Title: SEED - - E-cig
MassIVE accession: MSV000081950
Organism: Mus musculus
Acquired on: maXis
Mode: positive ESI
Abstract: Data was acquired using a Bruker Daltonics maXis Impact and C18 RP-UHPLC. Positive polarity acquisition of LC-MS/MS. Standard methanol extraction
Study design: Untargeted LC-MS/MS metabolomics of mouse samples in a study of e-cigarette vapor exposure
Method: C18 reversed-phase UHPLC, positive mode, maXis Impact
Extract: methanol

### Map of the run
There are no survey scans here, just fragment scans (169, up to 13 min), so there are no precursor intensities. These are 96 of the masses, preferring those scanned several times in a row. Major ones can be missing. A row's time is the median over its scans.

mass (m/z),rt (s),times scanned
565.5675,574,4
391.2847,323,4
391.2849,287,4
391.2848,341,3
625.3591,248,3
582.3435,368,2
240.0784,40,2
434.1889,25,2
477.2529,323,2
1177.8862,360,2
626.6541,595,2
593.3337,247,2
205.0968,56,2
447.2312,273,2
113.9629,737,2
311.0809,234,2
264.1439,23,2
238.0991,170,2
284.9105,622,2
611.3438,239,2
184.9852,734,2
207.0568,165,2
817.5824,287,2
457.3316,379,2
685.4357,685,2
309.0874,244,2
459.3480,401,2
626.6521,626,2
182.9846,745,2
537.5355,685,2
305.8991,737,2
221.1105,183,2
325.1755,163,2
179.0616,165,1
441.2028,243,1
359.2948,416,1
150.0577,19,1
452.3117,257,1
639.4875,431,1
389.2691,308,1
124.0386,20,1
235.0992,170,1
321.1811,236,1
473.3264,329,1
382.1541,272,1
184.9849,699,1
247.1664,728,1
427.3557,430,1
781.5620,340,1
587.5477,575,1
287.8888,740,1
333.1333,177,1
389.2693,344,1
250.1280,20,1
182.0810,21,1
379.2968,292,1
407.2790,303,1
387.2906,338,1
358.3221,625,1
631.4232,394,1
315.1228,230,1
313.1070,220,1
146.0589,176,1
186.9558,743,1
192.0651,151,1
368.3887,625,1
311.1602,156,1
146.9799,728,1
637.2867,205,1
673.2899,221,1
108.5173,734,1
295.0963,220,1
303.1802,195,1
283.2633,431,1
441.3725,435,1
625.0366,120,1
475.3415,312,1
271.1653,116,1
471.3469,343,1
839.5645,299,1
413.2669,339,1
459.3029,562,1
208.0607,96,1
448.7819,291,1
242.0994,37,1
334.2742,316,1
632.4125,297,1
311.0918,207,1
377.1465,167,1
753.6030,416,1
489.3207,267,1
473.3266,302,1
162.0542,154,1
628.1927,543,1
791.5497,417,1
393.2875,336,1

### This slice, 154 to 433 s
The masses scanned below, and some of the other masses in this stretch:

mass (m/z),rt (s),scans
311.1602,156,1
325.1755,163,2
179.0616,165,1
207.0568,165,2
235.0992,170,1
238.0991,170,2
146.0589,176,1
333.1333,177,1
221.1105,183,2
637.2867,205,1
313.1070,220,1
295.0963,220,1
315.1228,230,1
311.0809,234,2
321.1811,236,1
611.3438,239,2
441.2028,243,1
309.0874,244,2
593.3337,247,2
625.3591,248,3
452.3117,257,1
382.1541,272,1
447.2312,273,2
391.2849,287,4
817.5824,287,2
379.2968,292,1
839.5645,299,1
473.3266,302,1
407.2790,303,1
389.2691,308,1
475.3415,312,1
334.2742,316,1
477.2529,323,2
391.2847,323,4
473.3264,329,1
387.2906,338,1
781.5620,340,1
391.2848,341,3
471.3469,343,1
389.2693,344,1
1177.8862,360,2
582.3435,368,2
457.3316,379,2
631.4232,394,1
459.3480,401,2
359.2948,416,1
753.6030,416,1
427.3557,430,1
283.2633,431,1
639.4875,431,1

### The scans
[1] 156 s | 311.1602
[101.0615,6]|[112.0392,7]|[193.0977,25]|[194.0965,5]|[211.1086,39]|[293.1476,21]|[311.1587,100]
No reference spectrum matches. No formula scored well. Precursor loses H2O to 293.1476. By mass alone: 112.0392 C5H6NO2+.

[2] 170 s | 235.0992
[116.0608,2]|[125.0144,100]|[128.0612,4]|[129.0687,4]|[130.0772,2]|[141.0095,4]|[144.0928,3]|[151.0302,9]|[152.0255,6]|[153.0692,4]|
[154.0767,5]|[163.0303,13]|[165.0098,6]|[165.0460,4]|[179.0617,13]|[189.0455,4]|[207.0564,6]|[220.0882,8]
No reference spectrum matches. Ranked ion formulas (unconfirmed): C13H16ClN2+, score 0.53. Top candidate: [M+H]+ of C13H15ClN2. Under C13H16ClN2+: assigned product ions: 179.0617 C11H12Cl+, 163.0303 C10H8Cl+, 152.0255 C8H7ClN+, 151.0302 C9H8Cl+, 125.0144 C7H6Cl+.

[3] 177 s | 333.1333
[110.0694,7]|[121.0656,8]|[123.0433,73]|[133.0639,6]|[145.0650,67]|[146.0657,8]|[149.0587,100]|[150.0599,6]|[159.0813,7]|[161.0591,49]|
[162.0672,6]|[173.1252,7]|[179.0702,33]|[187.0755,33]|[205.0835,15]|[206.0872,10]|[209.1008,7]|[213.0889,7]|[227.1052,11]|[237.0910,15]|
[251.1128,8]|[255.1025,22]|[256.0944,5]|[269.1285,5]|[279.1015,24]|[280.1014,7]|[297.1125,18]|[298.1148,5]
Ion formula probably C18H21O6+.
Annotated peaks:
- 123.0433 C7H7O2+
- 133.0639 C9H9O+
- 145.0650 C10H9O+ (C8H12O5 lost)
- 149.0587 C9H9O2+ (C9H12O4 lost)
- 161.0591 C10H9O2+ (C8H12O4 lost)
- 179.0702 C10H11O3+ (C8H10O3 lost)
- 187.0755 C12H11O2+ (C6H10O4 lost)
- 213.0889 C14H13O2+ (C4H8O4 lost)
- 227.1052 C15H15O2+ (C3H6O4 lost)
- 237.0910 C16H13O2+
- 279.1015 C18H15O3+ (3 H2O lost)
- 297.1125 C18H17O4+ (2 H2O lost)

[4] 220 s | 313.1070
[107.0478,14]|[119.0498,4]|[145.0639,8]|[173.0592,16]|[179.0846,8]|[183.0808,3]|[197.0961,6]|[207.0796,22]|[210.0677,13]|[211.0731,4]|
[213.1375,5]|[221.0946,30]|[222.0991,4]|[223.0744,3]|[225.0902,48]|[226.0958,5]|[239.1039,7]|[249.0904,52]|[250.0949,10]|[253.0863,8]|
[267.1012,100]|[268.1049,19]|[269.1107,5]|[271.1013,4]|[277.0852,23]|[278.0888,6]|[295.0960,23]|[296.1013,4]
Composition C18H17O5+; not identified further.
Annotated peaks:
- 107.0478 C7H7O+
- 145.0639 C10H9O+ (C8H8O4 lost)
- 173.0592 C11H9O2+ (C7H8O3 lost)
- 179.0846 C14H11+ (C4H6O5 lost)
- 197.0961 C14H13O+ (C4H4O4 lost)
- 207.0796 C15H11O+ (C3H6O4 lost)
- 210.0677 C14H10O2+•
- 221.0946 C16H13O+ (C2H4O4 lost)
- 225.0902 C15H13O2+ (C3H4O3 lost)
- 249.0904 C17H13O2+ (CH2O2 + H2O lost)
- 253.0863 C16H13O3+ (C2H4O2 lost)
- 267.1012 C17H15O3+ (CH2O2 lost)
- 277.0852 C18H13O3+ (2 H2O lost)
- 295.0960 C18H15O4+ (H2O lost)

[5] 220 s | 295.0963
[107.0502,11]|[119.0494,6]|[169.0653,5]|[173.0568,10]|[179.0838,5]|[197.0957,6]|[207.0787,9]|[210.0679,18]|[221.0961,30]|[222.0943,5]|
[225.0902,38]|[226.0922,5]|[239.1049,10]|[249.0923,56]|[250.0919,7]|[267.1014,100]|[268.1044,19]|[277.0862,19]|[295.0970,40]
Composition C18H15O4+; not identified further.
Annotated peaks:
- 119.0494 C8H7O+ (C10H8O3 lost)
- 179.0838 C14H11+ (C4H4O4 lost)
- 197.0957 C14H13O+ (C4H2O3 lost)
- 207.0787 C15H11O+ (C3H4O3 lost)
- 210.0679 C14H10O2+•
- 221.0961 C16H13O+ (C2H2O3 lost)
- 225.0902 C15H13O2+ (C3H2O2 lost)
- 239.1049 C16H15O2+ (C2O2 lost)
- 267.1014 C17H15O3+ (CO lost)
- 277.0862 C18H13O3+ (H2O lost)
- 295.0970 C18H15O4+ (precursor)

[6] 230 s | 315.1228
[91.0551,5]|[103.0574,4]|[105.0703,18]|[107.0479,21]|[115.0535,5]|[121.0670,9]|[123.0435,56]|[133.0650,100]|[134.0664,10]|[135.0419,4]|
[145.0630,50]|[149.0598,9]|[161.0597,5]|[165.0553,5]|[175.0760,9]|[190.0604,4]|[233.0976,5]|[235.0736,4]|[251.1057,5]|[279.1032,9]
Ion C18H19O5+, likely [M+H]+ of C18H18O5; structure open. Class: Furanoid lignans.
Chance of each structure for C18H18O5 [M+H]+:
- 5-Hydroxyenterolactone, O=C1OCC(Cc2cccc(O)c2)C1Cc1cc(O)cc(O)c1 0.21
- 4'-Hydroxyenterolactone, O=C1OCC(Cc2ccc(O)c(O)c2)C1Cc1cccc(O)c1 0.10
- 4-Hydroxyenterolactone, O=C1OCC(Cc2cccc(O)c2)C1Cc1ccc(O)c(O)c1 0.08
- 2-Hydroxyenterolactone, O=C1OCC(Cc2cccc(O)c2)C1Cc1cccc(O)c1O 0.04
- 6-Hydroxyenterolactone, O=C1OCC(Cc2cccc(O)c2)C1Cc1cc(O)ccc1O 0.04
- other 0.53
Annotated peaks:
- 105.0703 C8H9+
- 107.0479 C7H7O+
- 115.0535 C9H7+
- 123.0435 C7H7O2+ (C11H12O3 lost)
- 133.0650 C9H9O+ (C9H10O4 lost)
- 149.0598 C9H9O2+ (C9H10O3 lost)
- 161.0597 C10H9O2+ (C8H10O3 lost)
- 251.1057 C17H15O2+ (CH2O2 + H2O lost)

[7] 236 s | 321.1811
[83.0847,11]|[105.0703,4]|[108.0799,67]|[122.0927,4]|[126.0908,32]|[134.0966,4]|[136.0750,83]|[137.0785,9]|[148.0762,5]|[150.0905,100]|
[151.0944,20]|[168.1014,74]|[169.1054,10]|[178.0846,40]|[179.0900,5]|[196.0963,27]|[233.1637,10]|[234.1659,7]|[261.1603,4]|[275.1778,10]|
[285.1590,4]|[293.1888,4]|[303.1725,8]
Ion C17H25N2O4+, likely [M+H]+ of C17H24N2O4; structure open.
Annotated peaks:
- 83.0847 C6H11+
- 108.0799 C7H10N+
- 126.0908 C7H12NO+ (C10H13NO3 lost)
- 136.0750 C8H10NO+ (C9H15NO3 lost)
- 150.0905 C9H12NO+ (C8H13NO3 lost)
- 168.1014 C9H14NO2+ (C8H11NO2 lost)
- 178.0846 C10H12NO2+ (C7H13NO2 lost)
- 196.0963 C10H14NO3+ (C7H11NO lost)
- 233.1637 C14H21N2O+ (C3H4O3 lost)
- 285.1590 C17H21N2O2+ (2 H2O lost)

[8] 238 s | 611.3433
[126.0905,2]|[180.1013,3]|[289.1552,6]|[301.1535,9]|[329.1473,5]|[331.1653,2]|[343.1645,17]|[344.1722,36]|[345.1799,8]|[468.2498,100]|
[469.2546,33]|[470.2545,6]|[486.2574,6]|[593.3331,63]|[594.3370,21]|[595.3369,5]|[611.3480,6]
Ion C33H47N4O7+, likely [M+H]+ of C33H46N4O7; structure open. Class: Tetrapyrroles and derivatives.
Chance of each structure for C33H46N4O7 [M+H]+:
- CCC1C(C=C2NC(Cc3[nH]c(CC4NC(=O)C(C(C)O)=C4C)c(C)c3CCC(=O)O)=C(CCC(=O)O)C2C)NC(=O)C1C 0.06
- CC=C1C(O)NC(Cc2[nH]c(C=c3[nH]c(=C(O)C4NC(=O)C(C)C4CC)c(C)c3CCC(=O)O)c(CCC(=O)O)c2C)C1C 0.06
- other 0.88
Annotated peaks:
- 301.1535 C17H21N2O3+
- 329.1473 C18H21N2O4+
- 343.1645 C19H23N2O4+
- 345.1799 C19H25N2O4+
- 486.2574 C26H36N3O6+ (C7H11NO lost)
- 593.3331 C33H45N4O6+ (H2O lost)
- 611.3480 C33H47N4O7+ (precursor)

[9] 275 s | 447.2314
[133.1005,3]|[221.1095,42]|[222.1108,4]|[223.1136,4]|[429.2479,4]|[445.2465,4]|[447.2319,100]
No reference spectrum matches. Ranked ion formulas (unconfirmed): C24H35N2O4S+, score 0.22. By mass alone: 133.1005 C10H13+.

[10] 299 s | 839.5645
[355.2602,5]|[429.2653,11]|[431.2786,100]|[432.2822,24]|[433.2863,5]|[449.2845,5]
Composition C48H80NaO10+; not identified further. Class: Steroids and steroid derivatives.
Annotated peaks:
- 429.2653 C19H41O10+
- 431.2786 C26H39O5+

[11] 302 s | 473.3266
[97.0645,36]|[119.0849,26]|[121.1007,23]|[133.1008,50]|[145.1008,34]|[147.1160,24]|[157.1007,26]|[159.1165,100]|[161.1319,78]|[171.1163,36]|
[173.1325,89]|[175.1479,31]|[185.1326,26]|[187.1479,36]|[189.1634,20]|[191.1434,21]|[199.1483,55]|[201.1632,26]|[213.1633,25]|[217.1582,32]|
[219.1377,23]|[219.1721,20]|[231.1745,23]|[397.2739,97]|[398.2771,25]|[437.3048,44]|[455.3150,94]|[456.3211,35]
Composition C29H45O5+; not identified further.
Annotated peaks:
- 97.0645 C6H9O+
- 119.0849 C9H11+
- 121.1007 C9H13+
- 133.1008 C10H13+
- 145.1008 C11H13+
- 147.1160 C11H15+
- 157.1007 C12H13+
- 159.1165 C12H15+
- 161.1319 C12H17+
- 171.1163 C13H15+
- 173.1325 C13H17+
- 175.1479 C13H19+
- 185.1326 C14H17+
- 187.1479 C14H19+
- 189.1634 C14H21+
- 199.1483 C15H19+
- 201.1632 C15H21+
- 213.1633 C16H21+
- 217.1582 C15H21O+
- 219.1377 C14H19O2+
- 219.1721 C15H23O+
- 231.1745 C16H23O+
- 397.2739 C26H37O3+ (C3H8O2 lost)
- 437.3048 C29H41O3+ (2 H2O lost)
- 455.3150 C29H43O4+ (H2O lost)

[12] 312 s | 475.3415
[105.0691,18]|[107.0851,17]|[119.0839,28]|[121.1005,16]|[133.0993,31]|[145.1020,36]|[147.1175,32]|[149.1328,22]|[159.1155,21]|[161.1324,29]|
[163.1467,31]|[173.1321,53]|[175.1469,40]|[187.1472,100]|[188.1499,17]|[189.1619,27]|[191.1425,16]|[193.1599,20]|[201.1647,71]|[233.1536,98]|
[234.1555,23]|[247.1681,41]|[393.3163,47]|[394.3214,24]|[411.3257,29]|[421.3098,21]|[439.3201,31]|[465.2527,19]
Ion C29H47O5+, likely [M+H]+ of C29H46O5; structure open. Class: Prenol lipids.
Annotated peaks:
- 105.0691 C8H9+
- 107.0851 C8H11+
- 121.1005 C9H13+
- 149.1328 C11H17+
- 159.1155 C12H15+
- 161.1324 C12H17+
- 163.1467 C12H19+
- 173.1321 C13H17+
- 175.1469 C13H19+
- 187.1472 C14H19+
- 189.1619 C14H21+
- 191.1425 C13H19O+
- 233.1536 C15H21O2+
- 247.1681 C16H23O2+
- 394.3214 C28H42O+•
- 411.3257 C28H43O2+ (CH2O2 + H2O lost)
- 421.3098 C29H41O2+ (3 H2O lost)
- 439.3201 C29H43O3+ (2 H2O lost)

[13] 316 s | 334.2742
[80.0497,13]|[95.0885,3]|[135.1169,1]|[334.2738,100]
Composition C21H36NO2+; not identified further.
Annotated peaks:
- 80.0497 C5H6N+
- 135.1169 C10H15+ (C11H21NO2 lost)
- 334.2738 C21H36NO2+ (precursor)

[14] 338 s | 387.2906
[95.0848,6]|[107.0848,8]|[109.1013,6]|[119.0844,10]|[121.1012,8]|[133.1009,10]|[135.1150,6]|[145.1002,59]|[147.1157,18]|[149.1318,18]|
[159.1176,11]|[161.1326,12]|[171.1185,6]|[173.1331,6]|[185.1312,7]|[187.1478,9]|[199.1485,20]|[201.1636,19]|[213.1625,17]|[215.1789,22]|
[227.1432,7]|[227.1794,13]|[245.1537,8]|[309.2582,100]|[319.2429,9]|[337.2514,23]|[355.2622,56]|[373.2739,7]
Composition C25H39O3+; not identified further. Class: Steroids and steroid derivatives.
Annotated peaks:
- 95.0848 C7H11+
- 107.0848 C8H11+
- 109.1013 C8H13+
- 119.0844 C9H11+
- 121.1012 C9H13+
- 133.1009 C10H13+
- 145.1002 C11H13+
- 147.1157 C11H15+
- 149.1318 C11H17+
- 161.1326 C12H17+
- 185.1312 C14H17+
- 187.1478 C14H19+
- 201.1636 C15H21+ (C10H18O3 lost)
- 213.1625 C16H21+ (C9H18O3 lost)
- 215.1789 C16H23+ (C9H16O3 lost)
- 227.1432 C16H19O+ (C9H20O2 lost)
- 227.1794 C17H23+ (C8H16O3 lost)
- 245.1537 C16H21O2+ (C9H18O lost)
- 309.2582 C23H33+ (C2H6O3 lost)
- 337.2514 C24H33O+
- 355.2622 C24H35O2+ (CH4O lost)
- 373.2739 C24H37O3+ (CH2 lost)

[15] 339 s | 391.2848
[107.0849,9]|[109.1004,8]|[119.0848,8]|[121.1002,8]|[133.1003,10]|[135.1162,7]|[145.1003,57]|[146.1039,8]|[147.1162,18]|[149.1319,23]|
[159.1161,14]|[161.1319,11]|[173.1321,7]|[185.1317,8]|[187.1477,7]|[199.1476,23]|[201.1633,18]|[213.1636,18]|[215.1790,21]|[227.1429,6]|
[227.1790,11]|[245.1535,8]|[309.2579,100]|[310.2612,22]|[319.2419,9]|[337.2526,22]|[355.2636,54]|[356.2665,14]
Level 2: 12-Ketolithocholic acid | C24H38O4 | [M+H]+ | C1(=O)CC2C(CCC3CC(O)CCC32C)C2CCC(C(C)CCC(=O)O)C12C.
Annotated peaks:
- 107.0849 C8H11+
- 109.1004 C8H13+
- 119.0848 C9H11+
- 121.1002 C9H13+
- 133.1003 C10H13+
- 135.1162 C10H15+
- 145.1003 C11H13+
- 147.1162 C11H15+
- 149.1319 C11H17+
- 159.1161 C12H15+
- 161.1319 C12H17+
- 173.1321 C13H17+
- 185.1317 C14H17+
- 187.1477 C14H19+
- 199.1476 C15H19+ (C9H20O4 lost)
- 201.1633 C15H21+ (C9H18O4 lost)
- 213.1636 C16H21+ (C8H18O4 lost)
- 215.1790 C16H23+ (C8H16O4 lost)
- 227.1790 C17H23+ (C7H16O4 lost)
- 245.1535 C16H21O2+ (C8H18O2 lost)
- 309.2579 C23H33+
- 319.2419 C24H31+
- 337.2526 C24H33O+ (3 H2O lost)
- 355.2636 C24H35O2+ (2 H2O lost)

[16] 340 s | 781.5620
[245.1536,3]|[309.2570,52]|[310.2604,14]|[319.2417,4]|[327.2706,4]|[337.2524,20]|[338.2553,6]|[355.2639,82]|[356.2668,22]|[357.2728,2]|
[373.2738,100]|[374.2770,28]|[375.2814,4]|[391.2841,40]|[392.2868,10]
Appears at about the same time as scan 15, and the two masses fit one molecule, C24H38O4, as [M+H]+ there and [2M+H]+ here. So this ion is probably C48H77O8+.
Annotated peaks:
- 309.2570 C23H33+
- 337.2524 C24H33O+
- 373.2738 C24H37O3+
- 391.2841 C24H39O4+

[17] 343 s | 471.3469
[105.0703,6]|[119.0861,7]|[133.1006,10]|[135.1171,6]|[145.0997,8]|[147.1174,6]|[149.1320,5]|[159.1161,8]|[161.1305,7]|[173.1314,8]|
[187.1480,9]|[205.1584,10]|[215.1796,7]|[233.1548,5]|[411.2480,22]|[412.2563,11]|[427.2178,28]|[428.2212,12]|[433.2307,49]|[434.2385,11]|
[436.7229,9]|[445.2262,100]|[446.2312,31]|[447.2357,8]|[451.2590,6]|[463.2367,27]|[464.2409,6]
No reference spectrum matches. No formula scored well. By mass alone: 173.1314 C13H17+, 159.1161 C12H15+, 149.1320 C11H17+, 145.0997 C11H13+, 135.1171 C10H15+, 133.1006 C10H13+, 105.0703 C8H9+.

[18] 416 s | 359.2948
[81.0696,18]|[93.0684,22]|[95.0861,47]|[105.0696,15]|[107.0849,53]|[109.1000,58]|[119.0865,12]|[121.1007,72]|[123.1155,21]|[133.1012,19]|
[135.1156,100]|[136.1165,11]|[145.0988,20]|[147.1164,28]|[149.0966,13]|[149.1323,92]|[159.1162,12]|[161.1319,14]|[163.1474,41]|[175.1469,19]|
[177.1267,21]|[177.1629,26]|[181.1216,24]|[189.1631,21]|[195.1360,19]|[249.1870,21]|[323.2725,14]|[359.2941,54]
Composition C24H39O2+; not identified further.
Annotated peaks:
- 81.0696 C6H9+
- 95.0861 C7H11+
- 105.0696 C8H9+
- 107.0849 C8H11+
- 109.1000 C8H13+
- 121.1007 C9H13+
- 123.1155 C9H15+
- 133.1012 C10H13+
- 135.1156 C10H15+
- 147.1164 C11H15+
- 149.1323 C11H17+
- 159.1162 C12H15+
- 161.1319 C12H17+ (C12H22O2 lost)
- 163.1474 C12H19+ (C12H20O2 lost)
- 175.1469 C13H19+ (C11H20O2 lost)
- 177.1267 C12H17O+ (C12H22O lost)
- 177.1629 C13H21+ (C11H18O2 lost)
- 181.1216 C11H17O2+ (C13H22 lost)
- 189.1631 C14H21+ (C10H18O2 lost)
- 195.1360 C12H19O2+ (C12H20 lost)
- 323.2725 C24H35+ (2 H2O lost)
- 359.2941 C24H39O2+ (precursor)

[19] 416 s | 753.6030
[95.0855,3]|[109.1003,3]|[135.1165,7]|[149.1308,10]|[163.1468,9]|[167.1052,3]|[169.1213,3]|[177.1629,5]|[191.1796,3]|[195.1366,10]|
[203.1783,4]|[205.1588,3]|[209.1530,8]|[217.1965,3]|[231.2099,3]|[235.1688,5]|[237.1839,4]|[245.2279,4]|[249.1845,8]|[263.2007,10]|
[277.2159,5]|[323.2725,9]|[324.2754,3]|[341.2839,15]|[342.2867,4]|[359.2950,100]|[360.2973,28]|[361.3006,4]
Composition C48H81O6+; not identified further. Class: Steroids and steroid derivatives.
Annotated peaks:
- 135.1165 C10H15+
- 163.1468 C12H19+
- 177.1629 C13H21+
- 195.1366 C12H19O2+
- 209.1530 C13H21O2+
- 235.1688 C15H23O2+
- 249.1845 C16H25O2+
- 263.2007 C17H27O2+
- 277.2159 C18H29O2+
- 323.2725 C24H35+
- 341.2839 C24H37O+
- 359.2950 C24H39O2+

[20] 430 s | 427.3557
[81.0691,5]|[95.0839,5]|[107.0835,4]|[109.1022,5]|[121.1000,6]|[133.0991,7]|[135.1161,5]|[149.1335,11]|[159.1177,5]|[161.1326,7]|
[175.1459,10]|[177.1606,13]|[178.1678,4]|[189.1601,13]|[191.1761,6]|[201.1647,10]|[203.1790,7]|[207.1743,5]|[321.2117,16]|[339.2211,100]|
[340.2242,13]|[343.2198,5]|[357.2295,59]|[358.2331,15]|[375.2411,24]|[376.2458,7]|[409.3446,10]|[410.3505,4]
Ion formula probably C29H47O2+. A better scan would help confirm this. Much of the strong signal is not assigned to this ion.

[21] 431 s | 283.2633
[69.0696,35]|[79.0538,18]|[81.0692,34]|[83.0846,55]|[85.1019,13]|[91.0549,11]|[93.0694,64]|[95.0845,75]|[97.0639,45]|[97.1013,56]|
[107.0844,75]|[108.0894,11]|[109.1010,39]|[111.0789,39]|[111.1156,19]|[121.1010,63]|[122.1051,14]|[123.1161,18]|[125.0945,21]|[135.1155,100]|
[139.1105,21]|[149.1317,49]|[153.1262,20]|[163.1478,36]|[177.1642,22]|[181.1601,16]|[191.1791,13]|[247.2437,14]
Ion C18H35O2+, likely [M+H]+ of C18H34O2; structure open. Class: Fatty Acyls.
Annotated peaks:
- 69.0696 C5H9+
- 79.0538 C6H7+
- 81.0692 C6H9+
- 83.0846 C6H11+
- 93.0694 C7H9+
- 95.0845 C7H11+ (C11H24O2 lost)
- 97.0639 C6H9O+ (C12H26O lost)
- 97.1013 C7H13+ (C11H22O2 lost)
- 107.0844 C8H11+
- 109.1010 C8H13+ (C10H22O2 lost)
- 111.1156 C8H15+ (C10H20O2 lost)
- 121.1010 C9H13+
- 123.1161 C9H15+ (C9H20O2 lost)
- 135.1155 C10H15+
- 139.1105 C9H15O+ (C9H20O lost)
- 149.1317 C11H17+
- 153.1262 C10H17O+ (C8H18O lost)

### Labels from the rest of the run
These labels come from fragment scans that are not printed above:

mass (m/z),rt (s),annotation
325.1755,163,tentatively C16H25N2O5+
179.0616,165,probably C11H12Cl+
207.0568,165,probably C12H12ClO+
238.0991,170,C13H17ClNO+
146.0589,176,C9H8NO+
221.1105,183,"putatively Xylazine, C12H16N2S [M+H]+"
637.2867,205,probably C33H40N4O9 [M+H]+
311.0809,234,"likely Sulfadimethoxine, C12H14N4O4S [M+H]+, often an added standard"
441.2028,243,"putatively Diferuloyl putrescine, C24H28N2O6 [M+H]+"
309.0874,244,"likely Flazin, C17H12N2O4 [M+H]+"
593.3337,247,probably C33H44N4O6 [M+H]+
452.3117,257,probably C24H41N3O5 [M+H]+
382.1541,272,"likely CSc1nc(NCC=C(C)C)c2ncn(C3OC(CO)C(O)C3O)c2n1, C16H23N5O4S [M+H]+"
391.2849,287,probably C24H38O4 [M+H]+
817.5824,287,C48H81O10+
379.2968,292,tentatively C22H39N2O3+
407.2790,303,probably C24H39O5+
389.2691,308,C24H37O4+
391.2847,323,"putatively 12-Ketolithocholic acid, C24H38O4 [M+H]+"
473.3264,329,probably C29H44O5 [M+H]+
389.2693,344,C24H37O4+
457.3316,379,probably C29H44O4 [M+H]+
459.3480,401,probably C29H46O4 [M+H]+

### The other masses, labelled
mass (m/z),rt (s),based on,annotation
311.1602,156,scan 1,not assigned
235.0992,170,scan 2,not assigned
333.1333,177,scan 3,tentatively C18H21O6+
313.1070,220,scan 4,C18H17O5+
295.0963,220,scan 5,C18H15O4+
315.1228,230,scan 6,probably C18H18O5 [M+H]+
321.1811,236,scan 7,probably C17H24N2O4 [M+H]+
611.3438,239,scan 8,probably C33H46N4O7 [M+H]+
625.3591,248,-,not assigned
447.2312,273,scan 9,not assigned
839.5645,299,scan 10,C48H80NaO10+
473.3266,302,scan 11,C29H45O5+
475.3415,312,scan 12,probably C29H46O5 [M+H]+
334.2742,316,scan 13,C21H36NO2+
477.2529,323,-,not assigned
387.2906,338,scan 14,C25H39O3+
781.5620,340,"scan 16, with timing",probably [2M+H]+ of the molecule that gives 391.2848 (putatively 12-Ketolithocholic acid)
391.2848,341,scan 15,"putatively 12-Ketolithocholic acid, C24H38O4 [M+H]+"
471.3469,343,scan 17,not assigned
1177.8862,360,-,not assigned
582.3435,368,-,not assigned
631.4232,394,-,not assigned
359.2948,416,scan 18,C24H39O2+
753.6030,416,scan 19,C48H81O6+
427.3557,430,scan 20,tentatively C29H47O2+ (the spectrum may be mixed)
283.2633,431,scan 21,probably C18H34O2 [M+H]+
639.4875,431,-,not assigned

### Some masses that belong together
- At 341 s, 2 masses probably come from one molecule, putatively 12-Ketolithocholic acid (C24H38O4): 391.2848 [M+H]+ and 781.5620 [2M+H]+.